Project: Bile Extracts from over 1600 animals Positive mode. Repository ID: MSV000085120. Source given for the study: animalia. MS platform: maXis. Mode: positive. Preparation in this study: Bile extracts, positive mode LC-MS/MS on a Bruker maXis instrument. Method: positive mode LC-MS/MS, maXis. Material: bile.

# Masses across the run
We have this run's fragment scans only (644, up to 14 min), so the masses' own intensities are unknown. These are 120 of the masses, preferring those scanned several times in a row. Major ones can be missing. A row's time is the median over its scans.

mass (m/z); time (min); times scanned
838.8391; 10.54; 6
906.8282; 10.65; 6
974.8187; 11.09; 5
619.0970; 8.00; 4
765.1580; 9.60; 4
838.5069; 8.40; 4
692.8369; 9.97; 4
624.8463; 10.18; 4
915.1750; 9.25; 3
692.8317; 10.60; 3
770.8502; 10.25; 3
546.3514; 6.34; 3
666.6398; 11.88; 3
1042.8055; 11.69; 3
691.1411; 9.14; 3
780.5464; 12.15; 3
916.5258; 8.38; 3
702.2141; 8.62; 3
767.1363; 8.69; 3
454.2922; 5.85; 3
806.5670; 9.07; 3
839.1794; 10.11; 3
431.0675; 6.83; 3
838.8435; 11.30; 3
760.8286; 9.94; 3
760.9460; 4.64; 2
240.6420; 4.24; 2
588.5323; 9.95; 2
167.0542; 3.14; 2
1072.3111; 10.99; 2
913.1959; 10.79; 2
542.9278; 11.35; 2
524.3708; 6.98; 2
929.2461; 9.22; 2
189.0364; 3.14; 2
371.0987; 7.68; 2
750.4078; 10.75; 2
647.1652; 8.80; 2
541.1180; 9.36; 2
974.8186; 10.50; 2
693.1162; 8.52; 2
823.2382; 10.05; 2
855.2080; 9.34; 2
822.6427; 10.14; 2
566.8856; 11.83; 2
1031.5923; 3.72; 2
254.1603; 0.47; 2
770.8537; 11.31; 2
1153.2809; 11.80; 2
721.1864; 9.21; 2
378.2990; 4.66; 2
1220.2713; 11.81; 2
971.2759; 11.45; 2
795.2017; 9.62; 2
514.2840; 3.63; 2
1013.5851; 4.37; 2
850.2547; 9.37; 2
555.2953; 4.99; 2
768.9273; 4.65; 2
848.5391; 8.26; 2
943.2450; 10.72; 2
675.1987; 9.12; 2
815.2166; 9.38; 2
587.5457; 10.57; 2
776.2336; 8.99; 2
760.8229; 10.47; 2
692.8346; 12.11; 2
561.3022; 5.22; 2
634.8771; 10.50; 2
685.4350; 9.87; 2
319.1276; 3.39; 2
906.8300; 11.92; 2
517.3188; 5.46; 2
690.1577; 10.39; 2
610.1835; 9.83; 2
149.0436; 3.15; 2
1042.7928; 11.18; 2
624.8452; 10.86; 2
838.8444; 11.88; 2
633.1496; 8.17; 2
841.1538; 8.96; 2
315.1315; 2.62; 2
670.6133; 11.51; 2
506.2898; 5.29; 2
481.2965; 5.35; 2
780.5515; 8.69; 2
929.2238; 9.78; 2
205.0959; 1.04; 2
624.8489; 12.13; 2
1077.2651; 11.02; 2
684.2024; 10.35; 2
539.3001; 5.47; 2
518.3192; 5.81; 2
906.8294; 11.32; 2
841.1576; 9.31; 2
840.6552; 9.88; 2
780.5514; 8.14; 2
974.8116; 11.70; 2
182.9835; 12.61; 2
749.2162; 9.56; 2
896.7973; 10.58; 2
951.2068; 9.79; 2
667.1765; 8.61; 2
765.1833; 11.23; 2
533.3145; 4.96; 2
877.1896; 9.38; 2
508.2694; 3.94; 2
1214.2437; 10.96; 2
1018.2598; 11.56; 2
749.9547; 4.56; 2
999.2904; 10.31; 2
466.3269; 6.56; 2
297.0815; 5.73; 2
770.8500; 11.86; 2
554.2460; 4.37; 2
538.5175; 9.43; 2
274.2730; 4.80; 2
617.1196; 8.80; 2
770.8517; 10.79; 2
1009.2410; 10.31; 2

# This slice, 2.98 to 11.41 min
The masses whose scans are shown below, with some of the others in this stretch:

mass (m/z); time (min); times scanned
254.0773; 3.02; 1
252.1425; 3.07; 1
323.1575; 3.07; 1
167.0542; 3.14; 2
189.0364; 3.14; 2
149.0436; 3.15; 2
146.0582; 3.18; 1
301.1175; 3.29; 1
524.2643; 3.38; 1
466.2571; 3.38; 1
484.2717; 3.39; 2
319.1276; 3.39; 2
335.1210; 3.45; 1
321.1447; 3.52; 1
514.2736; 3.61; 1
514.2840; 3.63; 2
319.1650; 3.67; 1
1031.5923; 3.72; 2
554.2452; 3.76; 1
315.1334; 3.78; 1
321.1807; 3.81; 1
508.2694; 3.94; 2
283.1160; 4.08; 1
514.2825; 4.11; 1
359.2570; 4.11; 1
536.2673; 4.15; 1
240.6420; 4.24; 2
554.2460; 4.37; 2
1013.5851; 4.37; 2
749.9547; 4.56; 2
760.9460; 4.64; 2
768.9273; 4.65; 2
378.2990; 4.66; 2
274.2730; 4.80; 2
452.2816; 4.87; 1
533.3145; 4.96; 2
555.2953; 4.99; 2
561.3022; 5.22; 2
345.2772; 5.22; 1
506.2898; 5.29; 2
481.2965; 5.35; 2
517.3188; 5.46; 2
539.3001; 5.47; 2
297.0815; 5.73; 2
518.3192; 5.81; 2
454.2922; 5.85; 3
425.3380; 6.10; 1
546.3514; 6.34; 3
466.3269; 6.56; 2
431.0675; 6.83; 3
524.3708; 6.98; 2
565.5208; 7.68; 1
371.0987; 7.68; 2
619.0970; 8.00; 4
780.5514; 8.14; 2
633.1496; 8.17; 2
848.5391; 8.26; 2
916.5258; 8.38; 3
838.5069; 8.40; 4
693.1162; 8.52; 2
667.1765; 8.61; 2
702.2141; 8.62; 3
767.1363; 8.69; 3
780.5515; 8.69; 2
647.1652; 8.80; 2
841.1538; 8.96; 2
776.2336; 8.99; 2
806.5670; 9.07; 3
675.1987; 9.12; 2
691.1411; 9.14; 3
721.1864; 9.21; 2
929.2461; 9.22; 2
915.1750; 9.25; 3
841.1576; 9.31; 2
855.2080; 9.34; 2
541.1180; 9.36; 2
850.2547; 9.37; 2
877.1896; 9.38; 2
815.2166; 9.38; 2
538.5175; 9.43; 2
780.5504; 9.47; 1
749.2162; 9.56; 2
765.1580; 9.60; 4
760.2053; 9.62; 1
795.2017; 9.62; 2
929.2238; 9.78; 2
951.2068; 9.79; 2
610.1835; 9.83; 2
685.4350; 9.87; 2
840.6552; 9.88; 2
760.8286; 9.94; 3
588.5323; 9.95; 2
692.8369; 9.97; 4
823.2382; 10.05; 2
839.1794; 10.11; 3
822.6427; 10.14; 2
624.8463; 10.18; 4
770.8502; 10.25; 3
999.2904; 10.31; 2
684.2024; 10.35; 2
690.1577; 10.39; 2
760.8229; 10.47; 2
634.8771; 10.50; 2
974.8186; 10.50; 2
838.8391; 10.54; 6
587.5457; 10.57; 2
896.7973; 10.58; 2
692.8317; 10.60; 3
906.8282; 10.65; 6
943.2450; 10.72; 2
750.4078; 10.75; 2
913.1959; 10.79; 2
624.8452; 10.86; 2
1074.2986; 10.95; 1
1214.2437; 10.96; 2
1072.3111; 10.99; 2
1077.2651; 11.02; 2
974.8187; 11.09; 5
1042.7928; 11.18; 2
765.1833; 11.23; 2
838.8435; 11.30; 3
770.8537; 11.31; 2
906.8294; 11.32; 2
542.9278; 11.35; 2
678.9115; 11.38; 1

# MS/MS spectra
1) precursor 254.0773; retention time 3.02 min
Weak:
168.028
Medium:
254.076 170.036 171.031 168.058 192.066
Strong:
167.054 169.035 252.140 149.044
Ion formula probably C13H13NNaO3+. This ion alone may not settle the call.

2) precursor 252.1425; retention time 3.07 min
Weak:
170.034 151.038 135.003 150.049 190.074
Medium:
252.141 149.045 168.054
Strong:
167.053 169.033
Reads as siloxane background ion.

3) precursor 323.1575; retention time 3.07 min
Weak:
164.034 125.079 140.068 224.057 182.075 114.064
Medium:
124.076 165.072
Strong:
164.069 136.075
Ion formula probably C16H23N2O5+. This scan alone may not settle the call.
Fragment ions: 124.076 C7H10NO+; 136.075 C8H10NO+; 164.034 C8H6NO3+; 164.069 C9H10NO2+

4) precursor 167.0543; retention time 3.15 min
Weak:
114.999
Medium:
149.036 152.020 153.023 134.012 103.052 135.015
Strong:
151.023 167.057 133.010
Ion formula probably C5H11O6+. This scan alone may not settle the call.

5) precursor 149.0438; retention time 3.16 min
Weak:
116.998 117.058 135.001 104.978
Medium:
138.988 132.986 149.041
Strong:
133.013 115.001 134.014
Ion formula probably C4H6N4NaO+. This scan alone may not settle the call.

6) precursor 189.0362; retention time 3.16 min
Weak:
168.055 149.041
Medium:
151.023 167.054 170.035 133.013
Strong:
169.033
Ion formula probably C5H10NaO6+. This ion alone may not settle the call. Some main peaks are unassigned, so the spectrum may be mixed.

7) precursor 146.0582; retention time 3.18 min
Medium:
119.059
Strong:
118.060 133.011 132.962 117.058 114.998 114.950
Ion formula probably C7H9NNaO+. This scan alone may not settle the call. Some main peaks are unassigned, so the spectrum may be mixed.

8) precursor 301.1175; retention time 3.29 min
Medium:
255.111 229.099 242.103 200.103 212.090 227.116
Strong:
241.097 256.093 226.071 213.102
Likely formula C16H16N2O4 ([M+H]+, ion C16H17N2O4+).
Fragment ions: 212.090 C10H14NO4+ (loss of C6H3N); 213.102 C13H13N2O+ (loss of C3H4O3); 226.071 C13H10N2O2+•; 227.116 C14H15N2O+ (loss of C2H2O3); 241.097 C14H13N2O2+ (loss of C2H4O2); 255.111 C15H15N2O2+ (loss of CH2O2)

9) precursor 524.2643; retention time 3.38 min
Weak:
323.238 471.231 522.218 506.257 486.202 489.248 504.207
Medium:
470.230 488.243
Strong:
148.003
Tentatively CC(CC(=O)NCCS(=O)(=O)O)C1CCC2C3C(O)CC4CC(O)CCC4(C)C3CC(O)C12C or a related isomer (C25H43NO7S, [M+Na]+). Likely class: Steroids and steroid derivatives.

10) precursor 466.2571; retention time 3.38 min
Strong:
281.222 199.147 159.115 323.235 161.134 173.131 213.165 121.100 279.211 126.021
Low-mass fragments fit 173.131 C13H17+, 159.115 C12H15+, 121.100 C9H13+.

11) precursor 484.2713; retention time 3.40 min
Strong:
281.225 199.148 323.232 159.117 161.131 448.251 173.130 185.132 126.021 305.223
[M+H-H2O]+ of C25H43NO7S; probably CC(CC(=O)NCCS(=O)(=O)O)C1CCC2C3C(O)CC4CC(O)CCC4(C)C3CC(O)C12C or a near isomer. Likely class: Steroids and steroid derivatives.
Fragment ions: 126.021 C2H8NO3S+; 159.117 C12H15+; 161.131 C12H17+; 185.132 C14H17+; 199.148 C15H19+; 281.225 C21H29+; 305.223 C23H29+; 448.251 C25H38NO4S+ (loss of 2 H2O)

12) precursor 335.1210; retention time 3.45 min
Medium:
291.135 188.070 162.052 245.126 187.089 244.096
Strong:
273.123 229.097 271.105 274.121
Neutral losses: CH2O2 + H2O to 271.105.

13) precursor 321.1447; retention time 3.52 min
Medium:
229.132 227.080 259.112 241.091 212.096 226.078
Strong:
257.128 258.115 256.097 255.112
Ion formula probably C16H21N2O5+. This ion alone may not settle the call.

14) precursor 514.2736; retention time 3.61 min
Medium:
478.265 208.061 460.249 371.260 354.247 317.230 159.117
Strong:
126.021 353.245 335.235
Low-mass fragments fit 159.117 C12H15+.

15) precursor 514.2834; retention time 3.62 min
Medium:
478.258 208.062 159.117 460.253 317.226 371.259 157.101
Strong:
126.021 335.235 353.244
[M+H]+ of C26H43NO7S; best candidate, uncertain: 7-oxo-taurodeoxycholate, CC(CCC(=O)NCCS(=O)(=O)O)C1CCC2C3C(=O)CC4CC(O)CCC4(C)C3CC(O)C12C.
Candidates for C26H43NO7S [M+H]+, with the chance of each: 7-oxo-taurodeoxycholate, CC(CCC(=O)NCCS(=O)(=O)O)C1CCC2C3C(=O)CC4CC(O)CCC4(C)C3CC(O)C12C, p=0.67; other, p=0.33
Fragment ions: 126.021 C2H8NO3S+; 157.101 C12H13+; 208.062 C7H14NO4S+; 317.226 C24H29+; 335.235 C24H31O+; 353.244 C24H33O2+; 371.259 C21H39O3S+; 478.258 C26H40NO5S+ (loss of 2 H2O)

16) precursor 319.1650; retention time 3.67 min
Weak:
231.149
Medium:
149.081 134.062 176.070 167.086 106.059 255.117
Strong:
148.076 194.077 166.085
Likely formula C17H22N2O4 ([M+H]+, ion C17H23N2O4+).
Fragment ions: 148.076 C9H10NO+; 166.085 C9H12NO2+; 176.070 C10H10NO2+; 231.149 C14H19N2O+ (loss of C3H4O3)

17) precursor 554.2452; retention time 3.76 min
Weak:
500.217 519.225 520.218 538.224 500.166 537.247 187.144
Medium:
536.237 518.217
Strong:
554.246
Formula candidates: C30H37FN3O4S+ 0.10.

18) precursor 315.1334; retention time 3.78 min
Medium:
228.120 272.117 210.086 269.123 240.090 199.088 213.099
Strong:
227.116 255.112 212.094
Likely formula C17H18N2O4 ([M+H]+, ion C17H19N2O4+). This scan alone may not settle the call.
Fragment ions: 210.086 C11H14O4+•; 212.094 C13H12N2O+•; 227.116 C14H15N2O+ (loss of C3H4O3); 255.112 C15H15N2O2+ (loss of C2H4O2)

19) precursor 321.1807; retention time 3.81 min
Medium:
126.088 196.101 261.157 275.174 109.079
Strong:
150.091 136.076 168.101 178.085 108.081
Likely formula C17H24N2O4 ([M+H]+, ion C17H25N2O4+).
Fragment ions: 108.081 C7H10N+; 150.091 C9H12NO+; 168.101 C9H14NO2+; 178.085 C10H12NO2+; 261.157 C15H21N2O2+ (loss of C2H4O2); 275.174 C16H23N2O2+ (loss of CH2O2)

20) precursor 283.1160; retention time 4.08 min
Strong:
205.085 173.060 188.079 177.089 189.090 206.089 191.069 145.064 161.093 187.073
Ion formula probably C14H19O6+.

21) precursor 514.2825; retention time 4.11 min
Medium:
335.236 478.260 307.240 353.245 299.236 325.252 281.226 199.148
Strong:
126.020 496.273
Likely formula C26H43NO7S ([M+H]+, ion C26H44NO7S+). Likely class: Steroids and steroid derivatives.
Candidates for C26H43NO7S [M+H]+, with the chance of each: 7-oxo-taurodeoxycholate, CC(CCC(=O)NCCS(=O)(=O)O)C1CCC2C3C(=O)CC4CC(O)CCC4(C)C3CC(O)C12C, p=0.10; CC(C=CC(=O)NCCS(=O)(=O)O)C1CCC2C3C(O)C(O)C4CC(O)CCC4(C)C3CCC12C, p=0.06; CC(CCC(=O)NCCS(=O)(=O)O)C1CCC2C3C(=O)C(O)C4CC(O)CCC4(C)C3CCC12C (in silico), p=0.04; CC(CCC(=O)NCCS(=O)(=O)O)C1CCC2C3C(O)C(=O)C4CC(O)CCC4(C)C3CCC12C (in silico), p=0.03; other, p=0.77
Fragment ions: 199.148 C15H19+; 281.226 C21H29+; 299.236 C21H31O+; 307.240 C23H31+; 335.236 C24H31O+; 353.245 C24H33O2+; 478.260 C26H40NO5S+ (loss of 2 H2O); 496.273 C26H42NO6S+ (loss of H2O)

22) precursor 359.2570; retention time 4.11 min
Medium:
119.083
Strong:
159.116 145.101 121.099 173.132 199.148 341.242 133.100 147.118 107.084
The ion is C23H35O3+.

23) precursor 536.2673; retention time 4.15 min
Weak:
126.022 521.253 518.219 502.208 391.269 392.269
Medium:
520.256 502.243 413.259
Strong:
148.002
Comes out with scan 21, and together they fit one molecule, C26H43NO7S, as [M+H]+ there and [M+Na]+ here. So this ion is probably C26H43NNaO7S+.
Fragment ions: 126.022 C2H8NO3S+; 413.259 C22H39NO4S+•

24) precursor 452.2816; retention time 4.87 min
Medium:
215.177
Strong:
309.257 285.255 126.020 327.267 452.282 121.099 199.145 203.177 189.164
Ion formula probably C25H42NO4S+. This ion alone may not settle the call.
Fragment ions: 126.020 C2H8NO3S+; 215.177 C16H23+; 285.255 C21H33+; 309.257 C23H33+; 327.267 C23H35O+; 452.282 C25H42NO4S+ precursor

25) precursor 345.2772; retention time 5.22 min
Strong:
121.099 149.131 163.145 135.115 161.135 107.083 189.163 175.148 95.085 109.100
The ion is C23H37O2+.

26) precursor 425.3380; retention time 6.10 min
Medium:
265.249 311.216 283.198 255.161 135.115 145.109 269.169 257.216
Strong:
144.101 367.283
Low-mass fragments fit 144.101 C7H14NO2+.

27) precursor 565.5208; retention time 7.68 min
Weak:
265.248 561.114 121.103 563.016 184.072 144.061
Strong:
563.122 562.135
Ion formula probably C36H69O4+. This scan alone may not settle the call. Some main peaks are unassigned, so the spectrum may be mixed.

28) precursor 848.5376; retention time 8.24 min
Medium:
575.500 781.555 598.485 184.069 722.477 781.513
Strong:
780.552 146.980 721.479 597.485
Ion formula probably C45H80NNaO10P+. This ion alone may not settle the call.

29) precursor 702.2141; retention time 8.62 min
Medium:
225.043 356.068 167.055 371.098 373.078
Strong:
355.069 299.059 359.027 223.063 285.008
Reads as siloxane background ion.

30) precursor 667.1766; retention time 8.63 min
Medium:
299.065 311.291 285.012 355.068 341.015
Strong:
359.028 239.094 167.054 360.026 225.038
Reads as siloxane background ion.

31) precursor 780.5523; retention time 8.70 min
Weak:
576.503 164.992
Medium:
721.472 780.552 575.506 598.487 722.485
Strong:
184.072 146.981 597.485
Ion formula probably C42H80NNaO8P+. Likely class: Glycerophospholipids.
Fragment ions: 146.981 C2H5NaO4P+; 164.992 C2H7NaO5P+; 721.472 C39H71NaO8P+ (loss of C3H9N); 722.485 C39H72NaO8P+•; 780.552 C42H80NNaO8P+ precursor

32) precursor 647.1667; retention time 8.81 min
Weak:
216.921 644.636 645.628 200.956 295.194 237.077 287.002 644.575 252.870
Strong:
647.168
Reads as siloxane background ion. This scan alone may not settle the call.

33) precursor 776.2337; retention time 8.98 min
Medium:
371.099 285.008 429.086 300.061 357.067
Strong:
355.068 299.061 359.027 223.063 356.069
Reads as siloxane background ion.

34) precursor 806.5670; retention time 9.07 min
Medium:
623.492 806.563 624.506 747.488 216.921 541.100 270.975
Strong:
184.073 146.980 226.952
Likely formula C46H80NO8P ([M+H]+, ion C46H81NO8P+).

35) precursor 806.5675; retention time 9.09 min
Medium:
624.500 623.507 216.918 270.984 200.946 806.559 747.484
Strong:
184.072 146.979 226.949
Likely the lipid PC 38:6 (C46H80NO8P, [M+H]+).

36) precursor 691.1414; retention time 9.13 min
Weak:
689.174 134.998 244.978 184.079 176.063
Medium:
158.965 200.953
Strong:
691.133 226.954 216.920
Reads as inorganic or metal-containing ion.

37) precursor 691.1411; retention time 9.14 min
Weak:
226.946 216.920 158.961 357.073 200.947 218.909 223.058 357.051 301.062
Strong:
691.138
Reads as inorganic or metal-containing ion. This scan alone may not settle the call.

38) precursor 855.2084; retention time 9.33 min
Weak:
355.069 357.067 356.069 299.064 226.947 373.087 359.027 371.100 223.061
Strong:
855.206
Ion formula probably C42H40NaO18+. This scan alone may not settle the call.
Fragment ions: 356.069 C13H17NaO10+•; 371.100 C25H16NaO2+; 855.206 C42H40NaO18+ precursor

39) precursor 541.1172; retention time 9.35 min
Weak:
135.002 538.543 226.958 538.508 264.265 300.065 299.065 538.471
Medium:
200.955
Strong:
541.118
Reads as siloxane background ion. This scan alone may not settle the call.

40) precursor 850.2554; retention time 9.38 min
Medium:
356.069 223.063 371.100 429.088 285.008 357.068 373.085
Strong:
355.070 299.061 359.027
Reads as siloxane background ion.

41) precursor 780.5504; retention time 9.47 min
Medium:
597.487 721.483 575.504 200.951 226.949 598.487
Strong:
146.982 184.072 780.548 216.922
Ion formula probably C44H79NO8P+. Some main peaks are unassigned, so the spectrum may be mixed.

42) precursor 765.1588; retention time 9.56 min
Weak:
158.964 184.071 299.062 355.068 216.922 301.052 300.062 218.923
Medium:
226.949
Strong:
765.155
Reads as siloxane background ion. This scan alone may not settle the call.

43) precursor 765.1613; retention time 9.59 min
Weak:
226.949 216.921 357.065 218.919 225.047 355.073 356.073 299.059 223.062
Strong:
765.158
Reads as siloxane background ion. This scan alone may not settle the call.

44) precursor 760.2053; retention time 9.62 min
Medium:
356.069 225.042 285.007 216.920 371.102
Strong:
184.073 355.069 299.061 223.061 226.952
Reads as siloxane background ion.

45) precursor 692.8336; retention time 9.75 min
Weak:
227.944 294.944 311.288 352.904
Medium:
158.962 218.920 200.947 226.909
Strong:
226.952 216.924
Reads as inorganic or metal-containing ion.

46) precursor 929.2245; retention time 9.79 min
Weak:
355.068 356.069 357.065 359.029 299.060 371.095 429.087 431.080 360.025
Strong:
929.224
Reads as siloxane background ion.

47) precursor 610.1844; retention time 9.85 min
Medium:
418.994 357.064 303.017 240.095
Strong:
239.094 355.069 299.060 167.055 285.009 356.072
Reads as siloxane background ion.

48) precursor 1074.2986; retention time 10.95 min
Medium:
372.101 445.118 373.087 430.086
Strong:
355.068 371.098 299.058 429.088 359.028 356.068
Reads as siloxane background ion.

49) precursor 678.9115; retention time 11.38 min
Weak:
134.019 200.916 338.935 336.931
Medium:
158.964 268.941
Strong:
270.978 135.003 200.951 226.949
Reads as inorganic or metal-containing ion.

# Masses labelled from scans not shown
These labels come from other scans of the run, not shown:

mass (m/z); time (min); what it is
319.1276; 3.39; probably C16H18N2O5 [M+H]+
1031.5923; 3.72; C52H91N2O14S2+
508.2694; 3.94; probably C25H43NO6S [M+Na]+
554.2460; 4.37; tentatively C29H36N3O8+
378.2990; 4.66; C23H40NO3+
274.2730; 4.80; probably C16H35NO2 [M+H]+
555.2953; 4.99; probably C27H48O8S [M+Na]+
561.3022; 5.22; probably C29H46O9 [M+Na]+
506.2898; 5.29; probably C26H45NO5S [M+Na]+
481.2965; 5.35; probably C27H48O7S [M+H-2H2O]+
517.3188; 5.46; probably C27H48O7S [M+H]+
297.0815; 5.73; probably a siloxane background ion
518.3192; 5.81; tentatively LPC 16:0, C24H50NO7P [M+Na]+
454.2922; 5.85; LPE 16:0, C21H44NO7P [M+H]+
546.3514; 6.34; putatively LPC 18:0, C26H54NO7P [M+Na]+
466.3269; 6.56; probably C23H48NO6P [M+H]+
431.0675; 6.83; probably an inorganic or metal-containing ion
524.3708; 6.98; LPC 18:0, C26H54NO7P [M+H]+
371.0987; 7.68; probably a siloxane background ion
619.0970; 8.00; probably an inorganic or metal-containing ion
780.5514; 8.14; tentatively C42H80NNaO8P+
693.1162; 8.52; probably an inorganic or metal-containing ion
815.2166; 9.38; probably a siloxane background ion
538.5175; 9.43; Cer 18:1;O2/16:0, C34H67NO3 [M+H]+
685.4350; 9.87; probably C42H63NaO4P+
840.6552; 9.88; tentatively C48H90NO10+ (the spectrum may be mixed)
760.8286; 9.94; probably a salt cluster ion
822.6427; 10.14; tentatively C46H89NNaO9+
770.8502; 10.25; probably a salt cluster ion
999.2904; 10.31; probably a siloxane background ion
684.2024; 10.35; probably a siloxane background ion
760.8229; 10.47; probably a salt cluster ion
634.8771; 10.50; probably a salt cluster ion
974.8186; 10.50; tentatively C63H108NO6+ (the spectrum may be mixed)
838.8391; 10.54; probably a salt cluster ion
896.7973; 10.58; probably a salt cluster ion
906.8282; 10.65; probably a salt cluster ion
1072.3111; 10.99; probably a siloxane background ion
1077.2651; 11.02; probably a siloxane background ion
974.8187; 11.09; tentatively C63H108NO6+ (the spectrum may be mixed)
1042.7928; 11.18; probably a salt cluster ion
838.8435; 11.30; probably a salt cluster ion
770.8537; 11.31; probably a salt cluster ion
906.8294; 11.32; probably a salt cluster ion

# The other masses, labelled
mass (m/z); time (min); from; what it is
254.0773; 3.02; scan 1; tentatively C13H13NNaO3+
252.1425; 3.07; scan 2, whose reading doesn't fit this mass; unassigned
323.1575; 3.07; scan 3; tentatively C16H23N2O5+
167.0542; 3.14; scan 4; tentatively C5H11O6+
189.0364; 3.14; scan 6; tentatively C5H10NaO6+ (the spectrum may be mixed)
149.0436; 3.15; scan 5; tentatively C4H6N4NaO+
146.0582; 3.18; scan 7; tentatively C7H9NNaO+ (the spectrum may be mixed)
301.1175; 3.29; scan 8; probably C16H16N2O4 [M+H]+
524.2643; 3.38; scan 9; tentatively CC(CC(=O)NCCS(=O)(=O)O)C1CCC2C3C(O)CC4CC(O)CCC4(C)C3CC(O)C12C or an isomer, C25H43NO7S [M+Na]+
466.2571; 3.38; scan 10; unassigned
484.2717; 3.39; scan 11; likely CC(CC(=O)NCCS(=O)(=O)O)C1CCC2C3C(O)CC4CC(O)CCC4(C)C3CC(O)C12C or an isomer, C25H43NO7S [M+H-H2O]+
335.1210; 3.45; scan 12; unassigned
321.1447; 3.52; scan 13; tentatively C16H21N2O5+
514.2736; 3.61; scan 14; unassigned
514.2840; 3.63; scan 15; tentatively 7-oxo-taurodeoxycholate, C26H43NO7S [M+H]+
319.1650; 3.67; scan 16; probably C17H22N2O4 [M+H]+
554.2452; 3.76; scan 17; unassigned
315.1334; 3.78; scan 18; probably C17H18N2O4 [M+H]+
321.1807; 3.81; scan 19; probably C17H24N2O4 [M+H]+
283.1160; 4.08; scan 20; tentatively C14H19O6+
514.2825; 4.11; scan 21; probably C26H43NO7S [M+H]+
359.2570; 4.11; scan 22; probably C23H35O3+
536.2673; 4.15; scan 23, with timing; probably [M+Na]+ of the molecule that gives 514.2825 (C26H43NO7S)
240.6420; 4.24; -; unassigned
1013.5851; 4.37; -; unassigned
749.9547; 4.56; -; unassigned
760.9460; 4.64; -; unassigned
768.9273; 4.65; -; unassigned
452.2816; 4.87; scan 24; tentatively C25H42NO4S+
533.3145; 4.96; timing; probably [M+H]+ of the molecule that gives 555.2953 (C27H48O8S)
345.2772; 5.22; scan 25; probably C23H37O2+
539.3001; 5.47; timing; probably [M+Na]+ of the molecule that gives 517.3188 (C27H48O7S)
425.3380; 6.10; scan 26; unassigned
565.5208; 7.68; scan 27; tentatively C36H69O4+ (the spectrum may be mixed)
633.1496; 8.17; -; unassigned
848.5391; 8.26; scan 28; tentatively C45H80NNaO10P+
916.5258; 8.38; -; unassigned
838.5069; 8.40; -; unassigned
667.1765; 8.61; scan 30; probably a siloxane background ion
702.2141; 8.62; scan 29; probably a siloxane background ion
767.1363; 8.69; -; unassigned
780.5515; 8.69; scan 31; tentatively C42H80NNaO8P+
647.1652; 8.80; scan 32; probably a siloxane background ion
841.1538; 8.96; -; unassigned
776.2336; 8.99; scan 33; probably a siloxane background ion
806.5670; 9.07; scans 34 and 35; likely PC 38:6, C46H80NO8P [M+H]+
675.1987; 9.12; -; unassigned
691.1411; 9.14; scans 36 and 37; probably an inorganic or metal-containing ion
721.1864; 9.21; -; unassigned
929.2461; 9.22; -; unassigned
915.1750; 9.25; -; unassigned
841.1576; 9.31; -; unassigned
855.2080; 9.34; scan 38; tentatively C42H40NaO18+
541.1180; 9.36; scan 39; probably a siloxane background ion
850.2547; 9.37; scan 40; probably a siloxane background ion
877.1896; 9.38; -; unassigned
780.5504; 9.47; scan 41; tentatively C44H79NO8P+ (the spectrum may be mixed)
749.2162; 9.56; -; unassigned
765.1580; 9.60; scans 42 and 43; probably a siloxane background ion
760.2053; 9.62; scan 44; probably a siloxane background ion
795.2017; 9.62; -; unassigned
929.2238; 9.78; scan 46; probably a siloxane background ion
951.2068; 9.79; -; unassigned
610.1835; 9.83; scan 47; probably a siloxane background ion
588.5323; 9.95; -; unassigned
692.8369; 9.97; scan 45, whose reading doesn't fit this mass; unassigned
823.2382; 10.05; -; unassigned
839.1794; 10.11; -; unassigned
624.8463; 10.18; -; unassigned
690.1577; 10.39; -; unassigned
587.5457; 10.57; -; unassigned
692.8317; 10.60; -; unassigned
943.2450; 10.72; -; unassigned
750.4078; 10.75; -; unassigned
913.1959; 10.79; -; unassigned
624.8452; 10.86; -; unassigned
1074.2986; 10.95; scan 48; probably a siloxane background ion
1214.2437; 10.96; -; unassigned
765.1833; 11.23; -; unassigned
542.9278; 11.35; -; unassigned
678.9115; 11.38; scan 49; probably an inorganic or metal-containing ion

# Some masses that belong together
- At 4.11 min, 2 masses probably come from one molecule, C26H43NO7S: 514.2825 [M+H]+ and 536.2673 [M+Na]+.
- At 4.99 min, 2 masses probably come from one molecule, C27H48O8S: 555.2953 [M+Na]+ and 533.3145 [M+H]+.
- At 5.46 min, 2 masses probably come from one molecule, C27H48O7S: 517.3188 [M+H]+ and 539.3001 [M+Na]+.